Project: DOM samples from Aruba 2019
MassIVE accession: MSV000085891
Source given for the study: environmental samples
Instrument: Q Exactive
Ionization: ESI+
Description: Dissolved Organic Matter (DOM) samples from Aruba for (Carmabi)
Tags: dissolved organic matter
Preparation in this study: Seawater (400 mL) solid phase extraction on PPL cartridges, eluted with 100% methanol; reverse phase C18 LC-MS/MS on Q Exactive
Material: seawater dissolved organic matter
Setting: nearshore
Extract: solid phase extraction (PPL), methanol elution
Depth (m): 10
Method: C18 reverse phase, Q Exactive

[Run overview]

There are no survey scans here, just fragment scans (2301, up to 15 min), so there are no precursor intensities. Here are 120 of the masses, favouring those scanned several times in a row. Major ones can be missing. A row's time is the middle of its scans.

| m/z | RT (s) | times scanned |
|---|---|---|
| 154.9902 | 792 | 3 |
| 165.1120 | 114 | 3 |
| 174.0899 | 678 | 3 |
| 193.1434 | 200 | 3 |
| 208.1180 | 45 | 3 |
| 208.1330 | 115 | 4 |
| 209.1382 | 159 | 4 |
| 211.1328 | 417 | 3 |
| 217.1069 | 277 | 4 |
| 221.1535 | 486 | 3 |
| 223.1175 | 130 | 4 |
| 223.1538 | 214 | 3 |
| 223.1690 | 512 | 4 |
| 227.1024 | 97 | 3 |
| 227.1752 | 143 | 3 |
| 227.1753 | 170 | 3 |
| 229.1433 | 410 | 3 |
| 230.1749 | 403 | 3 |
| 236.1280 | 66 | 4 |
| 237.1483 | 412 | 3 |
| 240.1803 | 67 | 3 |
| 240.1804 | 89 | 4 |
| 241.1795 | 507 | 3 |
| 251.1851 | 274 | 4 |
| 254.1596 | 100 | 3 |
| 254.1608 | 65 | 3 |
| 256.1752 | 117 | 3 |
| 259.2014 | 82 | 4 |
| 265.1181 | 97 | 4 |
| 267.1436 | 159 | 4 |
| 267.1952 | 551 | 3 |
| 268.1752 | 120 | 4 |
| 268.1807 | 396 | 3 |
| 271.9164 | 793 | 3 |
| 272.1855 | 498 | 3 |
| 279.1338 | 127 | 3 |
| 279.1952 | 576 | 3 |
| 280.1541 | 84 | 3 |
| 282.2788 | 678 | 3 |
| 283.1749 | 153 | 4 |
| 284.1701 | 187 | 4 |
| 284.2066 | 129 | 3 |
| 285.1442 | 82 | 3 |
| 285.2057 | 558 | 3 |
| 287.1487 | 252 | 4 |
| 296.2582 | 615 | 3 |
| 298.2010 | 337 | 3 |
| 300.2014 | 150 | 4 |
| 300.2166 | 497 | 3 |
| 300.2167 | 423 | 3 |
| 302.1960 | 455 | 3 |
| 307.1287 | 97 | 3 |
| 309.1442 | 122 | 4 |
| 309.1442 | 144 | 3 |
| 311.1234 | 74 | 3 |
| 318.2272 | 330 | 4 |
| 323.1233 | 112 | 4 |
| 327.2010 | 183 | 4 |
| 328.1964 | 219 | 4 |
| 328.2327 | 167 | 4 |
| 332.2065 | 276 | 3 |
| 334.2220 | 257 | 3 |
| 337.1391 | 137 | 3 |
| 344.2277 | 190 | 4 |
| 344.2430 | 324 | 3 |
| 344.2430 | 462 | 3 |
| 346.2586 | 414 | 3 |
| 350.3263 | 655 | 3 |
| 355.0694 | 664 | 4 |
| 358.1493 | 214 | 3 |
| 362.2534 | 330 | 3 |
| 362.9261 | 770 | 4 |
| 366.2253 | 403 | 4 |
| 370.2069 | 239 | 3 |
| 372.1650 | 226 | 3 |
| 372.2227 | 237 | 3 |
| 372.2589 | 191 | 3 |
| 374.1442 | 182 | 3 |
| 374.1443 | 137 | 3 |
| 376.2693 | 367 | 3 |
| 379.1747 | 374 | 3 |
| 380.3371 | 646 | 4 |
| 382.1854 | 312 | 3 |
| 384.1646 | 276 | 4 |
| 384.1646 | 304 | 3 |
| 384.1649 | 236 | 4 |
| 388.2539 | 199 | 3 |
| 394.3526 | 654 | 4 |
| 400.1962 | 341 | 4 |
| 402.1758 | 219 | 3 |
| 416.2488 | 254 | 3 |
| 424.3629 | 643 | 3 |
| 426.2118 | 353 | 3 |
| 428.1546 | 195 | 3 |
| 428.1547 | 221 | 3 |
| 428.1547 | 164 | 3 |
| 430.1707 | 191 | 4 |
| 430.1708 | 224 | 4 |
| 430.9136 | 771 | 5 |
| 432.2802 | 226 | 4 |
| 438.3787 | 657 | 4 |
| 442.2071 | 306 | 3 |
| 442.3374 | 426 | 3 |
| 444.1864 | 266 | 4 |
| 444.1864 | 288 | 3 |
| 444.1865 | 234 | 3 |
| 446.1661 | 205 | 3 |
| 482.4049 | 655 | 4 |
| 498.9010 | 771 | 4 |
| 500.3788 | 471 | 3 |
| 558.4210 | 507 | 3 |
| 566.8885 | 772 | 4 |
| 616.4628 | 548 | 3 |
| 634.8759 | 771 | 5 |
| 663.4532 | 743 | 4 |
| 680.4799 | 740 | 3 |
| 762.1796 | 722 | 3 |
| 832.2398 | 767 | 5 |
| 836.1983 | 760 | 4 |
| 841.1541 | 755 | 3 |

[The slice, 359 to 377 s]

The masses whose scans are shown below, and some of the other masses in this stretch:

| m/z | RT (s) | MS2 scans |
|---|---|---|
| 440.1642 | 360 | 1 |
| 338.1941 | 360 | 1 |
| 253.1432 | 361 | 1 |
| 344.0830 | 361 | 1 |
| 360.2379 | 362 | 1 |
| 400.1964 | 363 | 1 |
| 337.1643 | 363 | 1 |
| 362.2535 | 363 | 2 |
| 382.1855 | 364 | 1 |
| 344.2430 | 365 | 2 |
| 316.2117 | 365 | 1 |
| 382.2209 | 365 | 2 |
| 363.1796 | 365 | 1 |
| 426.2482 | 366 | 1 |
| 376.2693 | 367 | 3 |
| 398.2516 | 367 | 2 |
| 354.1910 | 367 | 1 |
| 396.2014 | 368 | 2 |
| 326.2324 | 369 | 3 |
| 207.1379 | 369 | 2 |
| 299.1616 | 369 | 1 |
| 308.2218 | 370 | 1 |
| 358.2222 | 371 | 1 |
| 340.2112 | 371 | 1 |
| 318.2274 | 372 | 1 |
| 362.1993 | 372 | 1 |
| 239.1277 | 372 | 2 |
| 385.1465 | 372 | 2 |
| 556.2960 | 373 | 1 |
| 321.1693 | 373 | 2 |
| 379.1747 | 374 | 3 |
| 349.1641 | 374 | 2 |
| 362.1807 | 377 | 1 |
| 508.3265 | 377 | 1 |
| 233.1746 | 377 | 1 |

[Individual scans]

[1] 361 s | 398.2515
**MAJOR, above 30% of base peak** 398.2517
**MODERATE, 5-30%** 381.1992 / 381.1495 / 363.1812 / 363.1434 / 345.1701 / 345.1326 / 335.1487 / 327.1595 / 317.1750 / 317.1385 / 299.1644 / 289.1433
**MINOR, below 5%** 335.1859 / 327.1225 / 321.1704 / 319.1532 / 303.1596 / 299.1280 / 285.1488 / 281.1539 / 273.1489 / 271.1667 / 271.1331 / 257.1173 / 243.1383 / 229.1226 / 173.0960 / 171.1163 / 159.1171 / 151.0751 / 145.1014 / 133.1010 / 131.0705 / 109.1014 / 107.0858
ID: The ion is C19H37NNaO6+. This ion alone may not settle the call.

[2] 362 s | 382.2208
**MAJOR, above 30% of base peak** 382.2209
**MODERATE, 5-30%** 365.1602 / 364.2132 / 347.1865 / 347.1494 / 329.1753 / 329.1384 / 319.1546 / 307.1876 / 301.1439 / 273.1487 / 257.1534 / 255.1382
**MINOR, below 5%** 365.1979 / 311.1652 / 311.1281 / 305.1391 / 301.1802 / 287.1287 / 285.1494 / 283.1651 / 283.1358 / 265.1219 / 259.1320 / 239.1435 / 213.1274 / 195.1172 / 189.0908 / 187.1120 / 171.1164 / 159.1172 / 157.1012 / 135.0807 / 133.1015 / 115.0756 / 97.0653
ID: The ion is C20H32NO6+.
Peak assignments: 97.0653: C6H9O+; 115.0756: C6H11O2+; 133.1015: C10H13+; 135.0807: C9H11O+; 157.1012: C12H13+; 159.1172: C12H15+; 171.1164: C13H15+; 187.1120: C13H15O+ (loss of C7H17NO5); 189.0908: C12H13O2+ (loss of C8H19NO4); 195.1172: C15H15+; 239.1435: C17H19O+; 255.1382: C17H19O2+; 257.1534: C17H21O2+; 265.1219: C18H17O2+; 273.1487: C17H21O3+; 285.1494: C18H21O3+; 287.1287: C17H19O4+; 301.1439: C18H21O4+; 301.1802: C19H25O3+; 305.1391: C17H21O5+; 311.1652: C20H23O3+; 319.1546: C18H23O5+; 329.1753: C20H25O4+ (loss of 2 H2O + NH3); 347.1865: C20H27O5+ (loss of H2O + NH3); 364.2132: C20H30NO5+ (loss of H2O); 382.2209: C20H32NO6+ (precursor)

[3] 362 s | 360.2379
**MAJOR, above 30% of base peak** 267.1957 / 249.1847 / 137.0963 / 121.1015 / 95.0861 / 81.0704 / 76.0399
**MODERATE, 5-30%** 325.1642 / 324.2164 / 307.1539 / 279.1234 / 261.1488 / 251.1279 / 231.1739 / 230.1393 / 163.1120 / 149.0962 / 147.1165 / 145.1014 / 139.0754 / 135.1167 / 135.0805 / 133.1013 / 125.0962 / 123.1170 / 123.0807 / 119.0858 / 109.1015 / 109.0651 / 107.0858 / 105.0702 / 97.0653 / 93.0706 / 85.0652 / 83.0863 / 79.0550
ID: Ion C18H34NO6+, likely [M+H]+ of C18H33NO6; structure open. Class: Carboxylic acids and derivatives.
Peak assignments: 76.0399: C2H6NO2+; 79.0550: C6H7+; 81.0704: C6H9+; 83.0863: C6H11+; 85.0652: C5H9O+; 93.0706: C7H9+; 95.0861: C7H11+; 97.0653: C6H9O+; 105.0702: C8H9+; 107.0858: C8H11+; 109.0651: C7H9O+; 109.1015: C8H13+; 119.0858: C9H11+; 121.1015: C9H13+; 123.0807: C8H11O+; 123.1170: C9H15+; 125.0962: C8H13O+; 133.1013: C10H13+; 135.0805: C9H11O+; 135.1167: C10H15+; 137.0963: C9H13O+; 139.0754: C8H11O2+; 145.1014: C11H13+; 147.1165: C11H15+; 149.0962: C10H13O+; 163.1120: C11H15O+; 230.1393: C11H20NO4+ (loss of C7H14O2); 231.1739: C16H23O+; 249.1847: C16H25O2+; 261.1488: C16H21O3+; 267.1957: C16H27O3+ (loss of C2H7NO3)

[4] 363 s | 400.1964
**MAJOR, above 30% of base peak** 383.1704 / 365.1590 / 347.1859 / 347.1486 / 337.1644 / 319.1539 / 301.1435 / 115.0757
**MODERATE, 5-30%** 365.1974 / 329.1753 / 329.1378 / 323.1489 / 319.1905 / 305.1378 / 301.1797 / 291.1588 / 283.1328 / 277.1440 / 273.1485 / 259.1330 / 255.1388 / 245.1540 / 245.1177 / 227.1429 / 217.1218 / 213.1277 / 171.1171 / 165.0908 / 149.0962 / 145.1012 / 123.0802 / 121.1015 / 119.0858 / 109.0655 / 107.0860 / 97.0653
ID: Ion C19H30NO8+, likely [M+NH4]+ of C19H26O8; structure open.
Peak assignments: 97.0653: C6H9O+; 107.0860: C8H11+; 109.0655: C7H9O+; 115.0757: C6H11O2+; 119.0858: C9H11+; 121.1015: C9H13+; 123.0802: C8H11O+; 145.1012: C11H13+; 149.0962: C10H13O+; 165.0908: C10H13O2+; 171.1171: C13H15+; 213.1277: C15H17O+; 217.1218: C14H17O2+ (loss of C5H13NO6); 227.1429: C16H19O+; 245.1540: C16H21O2+ (loss of C3H9NO6); 255.1388: C17H19O2+; 259.1330: C16H19O3+; 273.1485: C17H21O3+; 277.1440: C16H21O4+ (loss of C3H9NO4); 283.1328: C18H19O3+; 291.1588: C17H23O4+ (loss of C2H7NO4); 301.1435: C18H21O4+; 319.1539: C18H23O5+; 323.1489: C17H23O6+ (loss of C2H7NO2); 337.1644: C18H25O6+ (loss of CH5NO2); 347.1486: C19H23O6+ (loss of 2 H2O + NH3); 383.1704: C19H27O8+ (loss of NH3)

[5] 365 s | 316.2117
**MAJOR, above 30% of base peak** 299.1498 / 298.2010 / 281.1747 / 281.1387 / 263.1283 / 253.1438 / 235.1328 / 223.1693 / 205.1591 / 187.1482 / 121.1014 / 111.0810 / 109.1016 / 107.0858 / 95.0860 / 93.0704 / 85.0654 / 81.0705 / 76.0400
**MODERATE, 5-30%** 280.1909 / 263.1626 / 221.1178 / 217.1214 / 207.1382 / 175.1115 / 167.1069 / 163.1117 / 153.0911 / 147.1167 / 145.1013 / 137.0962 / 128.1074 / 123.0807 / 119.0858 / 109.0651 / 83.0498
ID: Ion C16H30NO5+, likely [M+H]+ of C16H29NO5; structure open.
Peak assignments: 76.0400: C2H6NO2+; 81.0705: C6H9+; 83.0498: C5H7O+; 85.0654: C5H9O+; 93.0704: C7H9+; 95.0860: C7H11+; 107.0858: C8H11+; 109.0651: C7H9O+; 109.1016: C8H13+; 111.0810: C7H11O+; 119.0858: C9H11+; 121.1014: C9H13+ (loss of C7H17NO5); 123.0807: C8H11O+ (loss of C8H19NO4); 128.1074: C7H14NO+ (loss of C9H16O4); 137.0962: C9H13O+ (loss of C7H17NO4); 145.1013: C11H13+; 147.1167: C11H15+; 153.0911: C9H13O2+ (loss of C7H17NO3); 163.1117: C11H15O+; 167.1069: C10H15O2+ (loss of C6H15NO3); 187.1482: C14H19+; 205.1591: C14H21O+; 207.1382: C13H19O2+; 221.1178: C13H17O3+; 223.1693: C14H23O2+ (loss of C2H7NO3); 235.1328: C14H19O3+; 253.1438: C14H21O4+; 280.1909: C16H26NO3+ (loss of 2 H2O); 281.1747: C16H25O4+ (loss of H2O + NH3); 298.2010: C16H28NO4+ (loss of H2O)
Chance of each structure for C16H29NO5 [M+H]+: 14-(carboxymethylamino)-14-oxotetradecanoic acid, O=C(O)CCCCCCCCCCCCC(=O)NCC(=O)O (in silico), p=13%; not listed, p=87%

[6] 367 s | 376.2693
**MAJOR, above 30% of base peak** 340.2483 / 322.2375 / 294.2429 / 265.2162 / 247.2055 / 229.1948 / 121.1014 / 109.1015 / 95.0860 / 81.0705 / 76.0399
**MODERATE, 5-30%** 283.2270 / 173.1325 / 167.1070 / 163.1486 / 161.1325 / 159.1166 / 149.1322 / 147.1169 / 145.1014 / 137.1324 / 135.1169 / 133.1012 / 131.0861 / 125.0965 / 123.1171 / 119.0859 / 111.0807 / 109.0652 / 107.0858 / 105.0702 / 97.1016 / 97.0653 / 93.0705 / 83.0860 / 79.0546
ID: Ion C19H38NO6+, likely [M+H]+ of C19H37NO6; structure open. This scan alone may not settle the call.
Peak assignments: 76.0399: C2H6NO2+; 79.0546: C6H7+; 81.0705: C6H9+; 83.0860: C6H11+; 93.0705: C7H9+; 95.0860: C7H11+; 97.0653: C6H9O+; 97.1016: C7H13+; 105.0702: C8H9+; 107.0858: C8H11+; 109.0652: C7H9O+; 109.1015: C8H13+; 111.0807: C7H11O+; 119.0859: C9H11+; 121.1014: C9H13+; 123.1171: C9H15+; 125.0965: C8H13O+; 131.0861: C10H11+; 133.1012: C10H13+; 135.1169: C10H15+; 137.1324: C10H17+; 145.1014: C11H13+; 147.1169: C11H15+; 149.1322: C11H17+; 159.1166: C12H15+; 161.1325: C12H17+; 163.1486: C12H19+; 167.1070: C10H15O2+; 173.1325: C13H17+; 229.1948: C17H25+; 247.2055: C17H27O+; 265.2162: C17H29O2+; 283.2270: C17H31O3+ (loss of C2H7NO3); 294.2429: C18H32NO2+; 322.2375: C19H32NO3+ (loss of 3 H2O); 340.2483: C19H34NO4+ (loss of 2 H2O)

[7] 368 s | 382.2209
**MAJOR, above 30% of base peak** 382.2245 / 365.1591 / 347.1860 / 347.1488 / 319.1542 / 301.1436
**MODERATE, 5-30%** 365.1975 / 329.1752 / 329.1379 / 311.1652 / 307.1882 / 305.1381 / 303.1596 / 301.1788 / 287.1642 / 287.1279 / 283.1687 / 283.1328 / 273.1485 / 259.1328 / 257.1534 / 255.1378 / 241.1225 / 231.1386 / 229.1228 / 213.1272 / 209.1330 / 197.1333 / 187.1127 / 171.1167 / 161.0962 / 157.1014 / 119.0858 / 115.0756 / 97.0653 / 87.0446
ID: Ion C20H32NO6+, likely [M+NH4]+ of C20H28O6; structure open.
Peak assignments: 87.0446: C4H7O2+; 97.0653: C6H9O+; 115.0756: C6H11O2+; 119.0858: C9H11+; 157.1014: C12H13+; 161.0962: C11H13O+; 171.1167: C13H15+; 187.1127: C13H15O+ (loss of C7H17NO5); 197.1333: C15H17+; 209.1330: C16H17+; 231.1386: C15H19O2+ (loss of C5H13NO4); 255.1378: C17H19O2+; 257.1534: C17H21O2+; 273.1485: C17H21O3+; 283.1328: C18H19O3+; 287.1279: C17H19O4+; 287.1642: C18H23O3+; 301.1436: C18H21O4+; 303.1596: C18H23O4+; 305.1381: C17H21O5+; 311.1652: C20H23O3+; 319.1542: C18H23O5+; 329.1752: C20H25O4+ (loss of 2 H2O + NH3); 347.1860: C20H27O5+ (loss of H2O + NH3); 365.1975: C20H29O6+ (loss of NH3); 382.2245: C20H32NO6+ (precursor)

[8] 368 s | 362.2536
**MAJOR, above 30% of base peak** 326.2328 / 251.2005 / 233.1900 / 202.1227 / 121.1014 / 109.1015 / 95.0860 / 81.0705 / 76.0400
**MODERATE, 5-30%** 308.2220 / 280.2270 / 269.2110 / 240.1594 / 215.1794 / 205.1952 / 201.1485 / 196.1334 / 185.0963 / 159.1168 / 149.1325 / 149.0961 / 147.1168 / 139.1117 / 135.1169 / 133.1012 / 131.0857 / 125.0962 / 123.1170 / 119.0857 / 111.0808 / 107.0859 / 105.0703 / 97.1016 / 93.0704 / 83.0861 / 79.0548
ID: Ion C18H36NO6+, likely [M+H]+ of C18H35NO6; structure open. Class: Carboxylic acids and derivatives.
Peak assignments: 76.0400: C2H6NO2+; 79.0548: C6H7+; 81.0705: C6H9+; 83.0861: C6H11+; 93.0704: C7H9+; 95.0860: C7H11+; 97.1016: C7H13+; 105.0703: C8H9+; 107.0859: C8H11+; 109.1015: C8H13+; 111.0808: C7H11O+; 119.0857: C9H11+; 121.1014: C9H13+; 123.1170: C9H15+; 125.0962: C8H13O+; 131.0857: C10H11+; 133.1012: C10H13+; 135.1169: C10H15+; 139.1117: C9H15O+; 147.1168: C11H15+; 149.0961: C10H13O+; 149.1325: C11H17+; 159.1168: C12H15+; 185.0963: C13H13O+; 196.1334: C11H18NO2+; 201.1485: C11H21O3+ (loss of C7H15NO3); 205.1952: C15H25+; 215.1794: C16H23+; 233.1900: C16H25O+; 251.2005: C16H27O2+; 269.2110: C16H29O3+ (loss of C2H7NO3); 280.2270: C17H30NO2+; 308.2220: C18H30NO3+ (loss of 3 H2O); 326.2328: C18H32NO4+ (loss of 2 H2O)
Chance of each structure for C18H35NO6 [M+H]+: O=C(O)CNC(=O)CCCCCCCC(O)C(O)CCCCCCO (in silico), p=16%; not listed, p=84%

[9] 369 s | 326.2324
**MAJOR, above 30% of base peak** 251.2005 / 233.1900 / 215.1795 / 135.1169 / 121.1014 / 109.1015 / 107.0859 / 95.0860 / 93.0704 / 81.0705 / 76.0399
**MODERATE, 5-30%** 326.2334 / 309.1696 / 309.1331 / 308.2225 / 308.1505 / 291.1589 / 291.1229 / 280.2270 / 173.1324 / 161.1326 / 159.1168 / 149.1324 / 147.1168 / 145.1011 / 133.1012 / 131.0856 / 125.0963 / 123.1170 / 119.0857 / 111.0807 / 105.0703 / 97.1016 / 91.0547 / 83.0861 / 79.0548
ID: The ion is C18H32NO4+. Class: Carboxylic acids and derivatives.
Peak assignments: 76.0399: C2H6NO2+; 79.0548: C6H7+; 81.0705: C6H9+; 83.0861: C6H11+; 91.0547: C7H7+; 93.0704: C7H9+; 95.0860: C7H11+; 97.1016: C7H13+; 105.0703: C8H9+; 107.0859: C8H11+; 109.1015: C8H13+; 111.0807: C7H11O+; 119.0857: C9H11+; 121.1014: C9H13+; 123.1170: C9H15+; 125.0963: C8H13O+; 131.0856: C10H11+; 133.1012: C10H13+ (loss of C8H19NO4); 135.1169: C10H15+ (loss of C8H17NO4); 145.1011: C11H13+; 147.1168: C11H15+ (loss of C7H17NO4); 149.1324: C11H17+ (loss of C7H15NO4); 159.1168: C12H15+; 161.1326: C12H17+ (loss of C6H15NO4); 173.1324: C13H17+; 215.1795: C16H23+; 233.1900: C16H25O+ (loss of C2H7NO3); 251.2005: C16H27O2+ (loss of C2H5NO2); 280.2270: C17H30NO2+ (loss of CH2O2); 308.2225: C18H30NO3+ (loss of H2O); 326.2334: C18H32NO4+ (precursor)

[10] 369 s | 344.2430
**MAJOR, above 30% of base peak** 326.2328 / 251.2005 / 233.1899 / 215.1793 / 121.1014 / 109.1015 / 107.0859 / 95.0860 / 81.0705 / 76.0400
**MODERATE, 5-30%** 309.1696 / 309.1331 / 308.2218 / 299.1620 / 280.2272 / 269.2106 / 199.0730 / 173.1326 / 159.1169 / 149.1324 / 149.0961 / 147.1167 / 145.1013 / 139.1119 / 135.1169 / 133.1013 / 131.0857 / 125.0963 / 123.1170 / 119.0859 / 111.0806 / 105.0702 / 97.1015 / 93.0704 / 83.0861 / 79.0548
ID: Comes out with scan 8, and the two masses fit one molecule, C18H35NO6, as [M+H]+ there and [M+H-H2O]+ here. So this ion is probably C18H34NO5+.
Peak assignments: 76.0400: C2H6NO2+; 79.0548: C6H7+; 81.0705: C6H9+; 83.0861: C6H11+; 93.0704: C7H9+; 95.0860: C7H11+; 97.1015: C7H13+; 105.0702: C8H9+; 107.0859: C8H11+; 109.1015: C8H13+; 111.0806: C7H11O+; 119.0859: C9H11+; 121.1014: C9H13+; 123.1170: C9H15+; 125.0963: C8H13O+; 131.0857: C10H11+; 133.1013: C10H13+; 135.1169: C10H15+; 139.1119: C9H15O+; 145.1013: C11H13+; 147.1167: C11H15+; 149.0961: C10H13O+; 149.1324: C11H17+ (loss of C7H17NO5); 159.1169: C12H15+; 173.1326: C13H17+; 215.1793: C16H23+; 233.1899: C16H25O+; 251.2005: C16H27O2+ (loss of C2H7NO3); 269.2106: C16H29O3+ (loss of C2H5NO2); 280.2272: C17H30NO2+ (loss of CH2O2 + H2O); 308.2218: C18H30NO3+ (loss of 2 H2O); 326.2328: C18H32NO4+ (loss of H2O)
Chance of each structure for C18H33NO5 [M+H]+: O=C(O)CNC(=O)CCCCCCCCC(=O)CCCCCCO (in silico), p=9%; 16-(carboxymethylamino)-16-oxohexadecanoic acid, O=C(O)CCCCCCCCCCCCCCC(=O)NCC(=O)O (in silico), p=3%; not listed, p=88%

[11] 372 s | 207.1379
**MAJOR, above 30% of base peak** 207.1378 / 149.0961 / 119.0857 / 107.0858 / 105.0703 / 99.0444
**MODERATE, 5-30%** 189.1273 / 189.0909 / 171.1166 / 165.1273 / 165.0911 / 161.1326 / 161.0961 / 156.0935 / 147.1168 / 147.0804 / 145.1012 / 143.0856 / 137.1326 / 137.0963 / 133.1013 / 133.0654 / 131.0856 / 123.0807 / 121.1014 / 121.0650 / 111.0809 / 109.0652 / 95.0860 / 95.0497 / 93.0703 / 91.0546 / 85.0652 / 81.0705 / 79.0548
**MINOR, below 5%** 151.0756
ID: The ion is C13H19O2+.
Peak assignments: 79.0548: C6H7+ (loss of C7H12O2); 81.0705: C6H9+ (loss of C7H10O2); 85.0652: C5H9O+ (loss of C8H10O); 91.0546: C7H7+ (loss of C6H12O2); 93.0703: C7H9+ (loss of C6H10O2); 95.0497: C6H7O+ (loss of C7H12O); 95.0860: C7H11+ (loss of C6H8O2); 99.0444: C5H7O2+ (loss of C8H12); 105.0703: C8H9+ (loss of C5H10O2); 107.0858: C8H11+ (loss of C5H8O2); 109.0652: C7H9O+ (loss of C6H10O); 111.0809: C7H11O+ (loss of C6H8O); 119.0857: C9H11+ (loss of C4H8O2); 121.0650: C8H9O+ (loss of C5H10O); 121.1014: C9H13+ (loss of C4H6O2); 123.0807: C8H11O+ (loss of C5H8O); 131.0856: C10H11+ (loss of C3H8O2); 133.0654: C9H9O+ (loss of C4H10O); 133.1013: C10H13+ (loss of C3H6O2); 137.0963: C9H13O+ (loss of C4H6O); 137.1326: C10H17+ (loss of C3H2O2); 143.0856: C11H11+; 145.1012: C11H13+ (loss of C2H6O2); 147.0804: C10H11O+ (loss of C3H8O); 147.1168: C11H15+ (loss of C2H4O2); 149.0961: C10H13O+ (loss of C3H6O); 151.0756: C9H11O2+ (loss of C4H8); 156.0935: C12H12+•; 161.0961: C11H13O+ (loss of C2H6O); 161.1326: C12H17+ (loss of CH2O2); 165.0911: C10H13O2+ (loss of C3H6); 165.1273: C11H17O+ (loss of C2H2O); 171.1166: C13H15+ (loss of 2 H2O); 189.1273: C13H17O+ (loss of H2O); 207.1378: C13H19O2+ (precursor)

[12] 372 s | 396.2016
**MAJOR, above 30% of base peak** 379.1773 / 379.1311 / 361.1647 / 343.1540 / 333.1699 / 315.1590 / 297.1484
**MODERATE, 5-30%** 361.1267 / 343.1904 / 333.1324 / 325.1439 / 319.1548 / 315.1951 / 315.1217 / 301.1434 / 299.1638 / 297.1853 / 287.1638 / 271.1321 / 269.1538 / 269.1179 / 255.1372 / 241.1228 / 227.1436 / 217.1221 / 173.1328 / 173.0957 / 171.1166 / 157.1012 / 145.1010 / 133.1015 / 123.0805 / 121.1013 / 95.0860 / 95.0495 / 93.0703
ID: Ion C20H30NO7+, likely [M+NH4]+ of C20H26O7; structure open.
Peak assignments: 93.0703: C7H9+; 95.0495: C6H7O+; 95.0860: C7H11+; 121.1013: C9H13+; 123.0805: C8H11O+; 133.1015: C10H13+; 145.1010: C11H13+; 157.1012: C12H13+; 171.1166: C13H15+; 173.0957: C12H13O+; 173.1328: C13H17+; 217.1221: C14H17O2+ (loss of C6H13NO5); 227.1436: C16H19O+ (loss of C4H11NO6); 269.1179: C17H17O3+; 269.1538: C18H21O2+; 287.1638: C18H23O3+ (loss of C2H7NO4); 297.1484: C19H21O3+; 299.1638: C19H23O3+; 301.1434: C18H21O4+; 315.1590: C19H23O4+; 319.1548: C18H23O5+ (loss of C2H7NO2); 325.1439: C20H21O4+; 333.1699: C19H25O5+ (loss of CH5NO2); 343.1540: C20H23O5+ (loss of 2 H2O + NH3); 361.1647: C20H25O6+ (loss of H2O + NH3)

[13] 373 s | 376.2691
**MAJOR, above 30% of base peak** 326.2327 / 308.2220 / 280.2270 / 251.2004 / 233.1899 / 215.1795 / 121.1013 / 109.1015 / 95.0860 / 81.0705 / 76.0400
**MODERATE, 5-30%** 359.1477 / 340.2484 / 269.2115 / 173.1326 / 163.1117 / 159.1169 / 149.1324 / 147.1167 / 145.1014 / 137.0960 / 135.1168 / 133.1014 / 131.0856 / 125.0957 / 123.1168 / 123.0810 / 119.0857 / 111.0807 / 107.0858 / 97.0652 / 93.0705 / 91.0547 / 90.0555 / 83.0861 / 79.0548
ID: Ion C19H38NO6+, likely [M+H]+ of C19H37NO6; structure open. Class: Carboxylic acids and derivatives.
Peak assignments: 76.0400: C2H6NO2+; 79.0548: C6H7+; 81.0705: C6H9+; 83.0861: C6H11+; 90.0555: C3H8NO2+; 91.0547: C7H7+; 93.0705: C7H9+; 95.0860: C7H11+; 97.0652: C6H9O+; 107.0858: C8H11+; 109.1015: C8H13+; 111.0807: C7H11O+; 119.0857: C9H11+; 121.1013: C9H13+; 123.0810: C8H11O+; 123.1168: C9H15+; 125.0957: C8H13O+; 131.0856: C10H11+; 133.1014: C10H13+; 135.1168: C10H15+; 137.0960: C9H13O+; 145.1014: C11H13+; 147.1167: C11H15+; 149.1324: C11H17+; 159.1169: C12H15+; 163.1117: C11H15O+; 173.1326: C13H17+; 215.1795: C16H23+; 233.1899: C16H25O+; 251.2004: C16H27O2+; 269.2115: C16H29O3+ (loss of C3H9NO3); 280.2270: C17H30NO2+; 308.2220: C18H30NO3+; 326.2327: C18H32NO4+; 340.2484: C19H34NO4+ (loss of 2 H2O)

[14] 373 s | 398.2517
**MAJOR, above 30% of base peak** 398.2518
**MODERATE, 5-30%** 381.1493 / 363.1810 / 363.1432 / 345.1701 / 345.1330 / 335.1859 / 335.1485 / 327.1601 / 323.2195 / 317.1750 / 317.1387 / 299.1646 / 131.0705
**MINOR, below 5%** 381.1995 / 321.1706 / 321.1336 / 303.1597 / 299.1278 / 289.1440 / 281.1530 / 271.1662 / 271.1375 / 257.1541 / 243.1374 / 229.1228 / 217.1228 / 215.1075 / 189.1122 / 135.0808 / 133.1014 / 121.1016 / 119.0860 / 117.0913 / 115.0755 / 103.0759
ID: Appears at about the same time as scan 6, and together they fit one molecule, C19H37NO6, as [M+H]+ there and [M+Na]+ here. So this ion is probably C19H37NNaO6+.

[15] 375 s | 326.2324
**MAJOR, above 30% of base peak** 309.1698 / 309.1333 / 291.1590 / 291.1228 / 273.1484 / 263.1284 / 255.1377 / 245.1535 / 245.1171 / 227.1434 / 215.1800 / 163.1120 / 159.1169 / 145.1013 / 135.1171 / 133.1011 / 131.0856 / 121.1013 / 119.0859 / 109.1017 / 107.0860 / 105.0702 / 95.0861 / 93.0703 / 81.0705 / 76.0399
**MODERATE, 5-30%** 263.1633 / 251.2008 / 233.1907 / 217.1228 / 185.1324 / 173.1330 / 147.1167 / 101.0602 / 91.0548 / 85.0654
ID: Tentative composition C18H32NO4+.
Peak assignments: 76.0399: C2H6NO2+; 81.0705: C6H9+; 85.0654: C5H9O+; 91.0548: C7H7+; 93.0703: C7H9+; 95.0861: C7H11+; 101.0602: C5H9O2+; 105.0702: C8H9+; 107.0860: C8H11+; 109.1017: C8H13+; 119.0859: C9H11+; 121.1013: C9H13+; 131.0856: C10H11+; 133.1011: C10H13+ (loss of C8H19NO4); 135.1171: C10H15+ (loss of C8H17NO4); 145.1013: C11H13+; 147.1167: C11H15+ (loss of C7H17NO4); 159.1169: C12H15+; 163.1120: C11H15O+ (loss of C7H17NO3); 173.1330: C13H17+; 215.1800: C16H23+; 227.1434: C16H19O+; 233.1907: C16H25O+ (loss of C2H7NO3); 245.1535: C16H21O2+; 251.2008: C16H27O2+ (loss of C2H5NO2)

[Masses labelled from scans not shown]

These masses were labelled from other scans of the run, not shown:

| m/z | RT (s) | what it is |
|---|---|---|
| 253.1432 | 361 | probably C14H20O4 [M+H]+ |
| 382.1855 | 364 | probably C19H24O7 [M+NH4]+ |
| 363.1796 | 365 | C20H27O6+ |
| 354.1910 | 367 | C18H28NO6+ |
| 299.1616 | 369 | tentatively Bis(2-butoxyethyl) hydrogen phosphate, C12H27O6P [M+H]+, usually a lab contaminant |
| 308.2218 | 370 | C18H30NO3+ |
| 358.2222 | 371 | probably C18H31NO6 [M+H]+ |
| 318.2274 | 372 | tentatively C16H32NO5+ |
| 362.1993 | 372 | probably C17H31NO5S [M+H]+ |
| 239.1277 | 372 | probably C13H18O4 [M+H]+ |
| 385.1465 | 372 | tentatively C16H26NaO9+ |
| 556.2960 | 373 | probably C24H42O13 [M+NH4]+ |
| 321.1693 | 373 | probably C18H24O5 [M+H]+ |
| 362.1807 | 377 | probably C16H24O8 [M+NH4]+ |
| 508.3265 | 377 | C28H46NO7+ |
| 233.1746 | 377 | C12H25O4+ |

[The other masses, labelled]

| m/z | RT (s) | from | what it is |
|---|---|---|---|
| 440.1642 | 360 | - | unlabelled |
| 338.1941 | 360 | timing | probably [M+Na]+ of the molecule that gives 316.2117 (C16H29NO5) |
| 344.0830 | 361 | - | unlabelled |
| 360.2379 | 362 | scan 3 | probably C18H33NO6 [M+H]+ |
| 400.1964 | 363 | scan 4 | probably C19H26O8 [M+NH4]+ |
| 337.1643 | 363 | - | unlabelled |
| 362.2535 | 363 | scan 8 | probably C18H35NO6 [M+H]+ |
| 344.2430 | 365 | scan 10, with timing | probably [M+H-H2O]+ of the molecule that gives 362.2535 (C18H35NO6) |
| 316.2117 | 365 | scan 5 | probably C16H29NO5 [M+H]+ |
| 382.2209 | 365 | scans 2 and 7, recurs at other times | probably C20H28O6 [M+NH4]+ (perhaps background, or a peak's tail) |
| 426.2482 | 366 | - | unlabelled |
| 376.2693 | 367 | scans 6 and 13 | probably C19H37NO6 [M+H]+ |
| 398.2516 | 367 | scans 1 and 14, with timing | probably [M+Na]+ of the molecule that gives 376.2693 (C19H37NO6) |
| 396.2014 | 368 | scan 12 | probably C20H26O7 [M+NH4]+ |
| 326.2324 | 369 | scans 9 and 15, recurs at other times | C18H32NO4+ (perhaps background, or a peak's tail) |
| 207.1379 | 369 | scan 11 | C13H19O2+ |
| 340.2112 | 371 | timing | probably [M+H-H2O]+ of the molecule that gives 358.2222 (C18H31NO6) |
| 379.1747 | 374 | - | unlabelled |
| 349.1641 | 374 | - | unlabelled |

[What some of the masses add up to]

- At 363 s, 2 masses probably come from one molecule, C18H35NO6: 362.2535 [M+H]+ and 344.2430 [M+H-H2O]+.
- At 365 s, 2 masses probably come from one molecule, C16H29NO5: 316.2117 [M+H]+ and 338.1941 [M+Na]+.
- At 367 s, 2 masses probably come from one molecule, C19H37NO6: 376.2693 [M+H]+ and 398.2516 [M+Na]+.
- At 371 s, 2 masses probably come from one molecule, C18H31NO6: 358.2222 [M+H]+ and 340.2112 [M+H-H2O]+.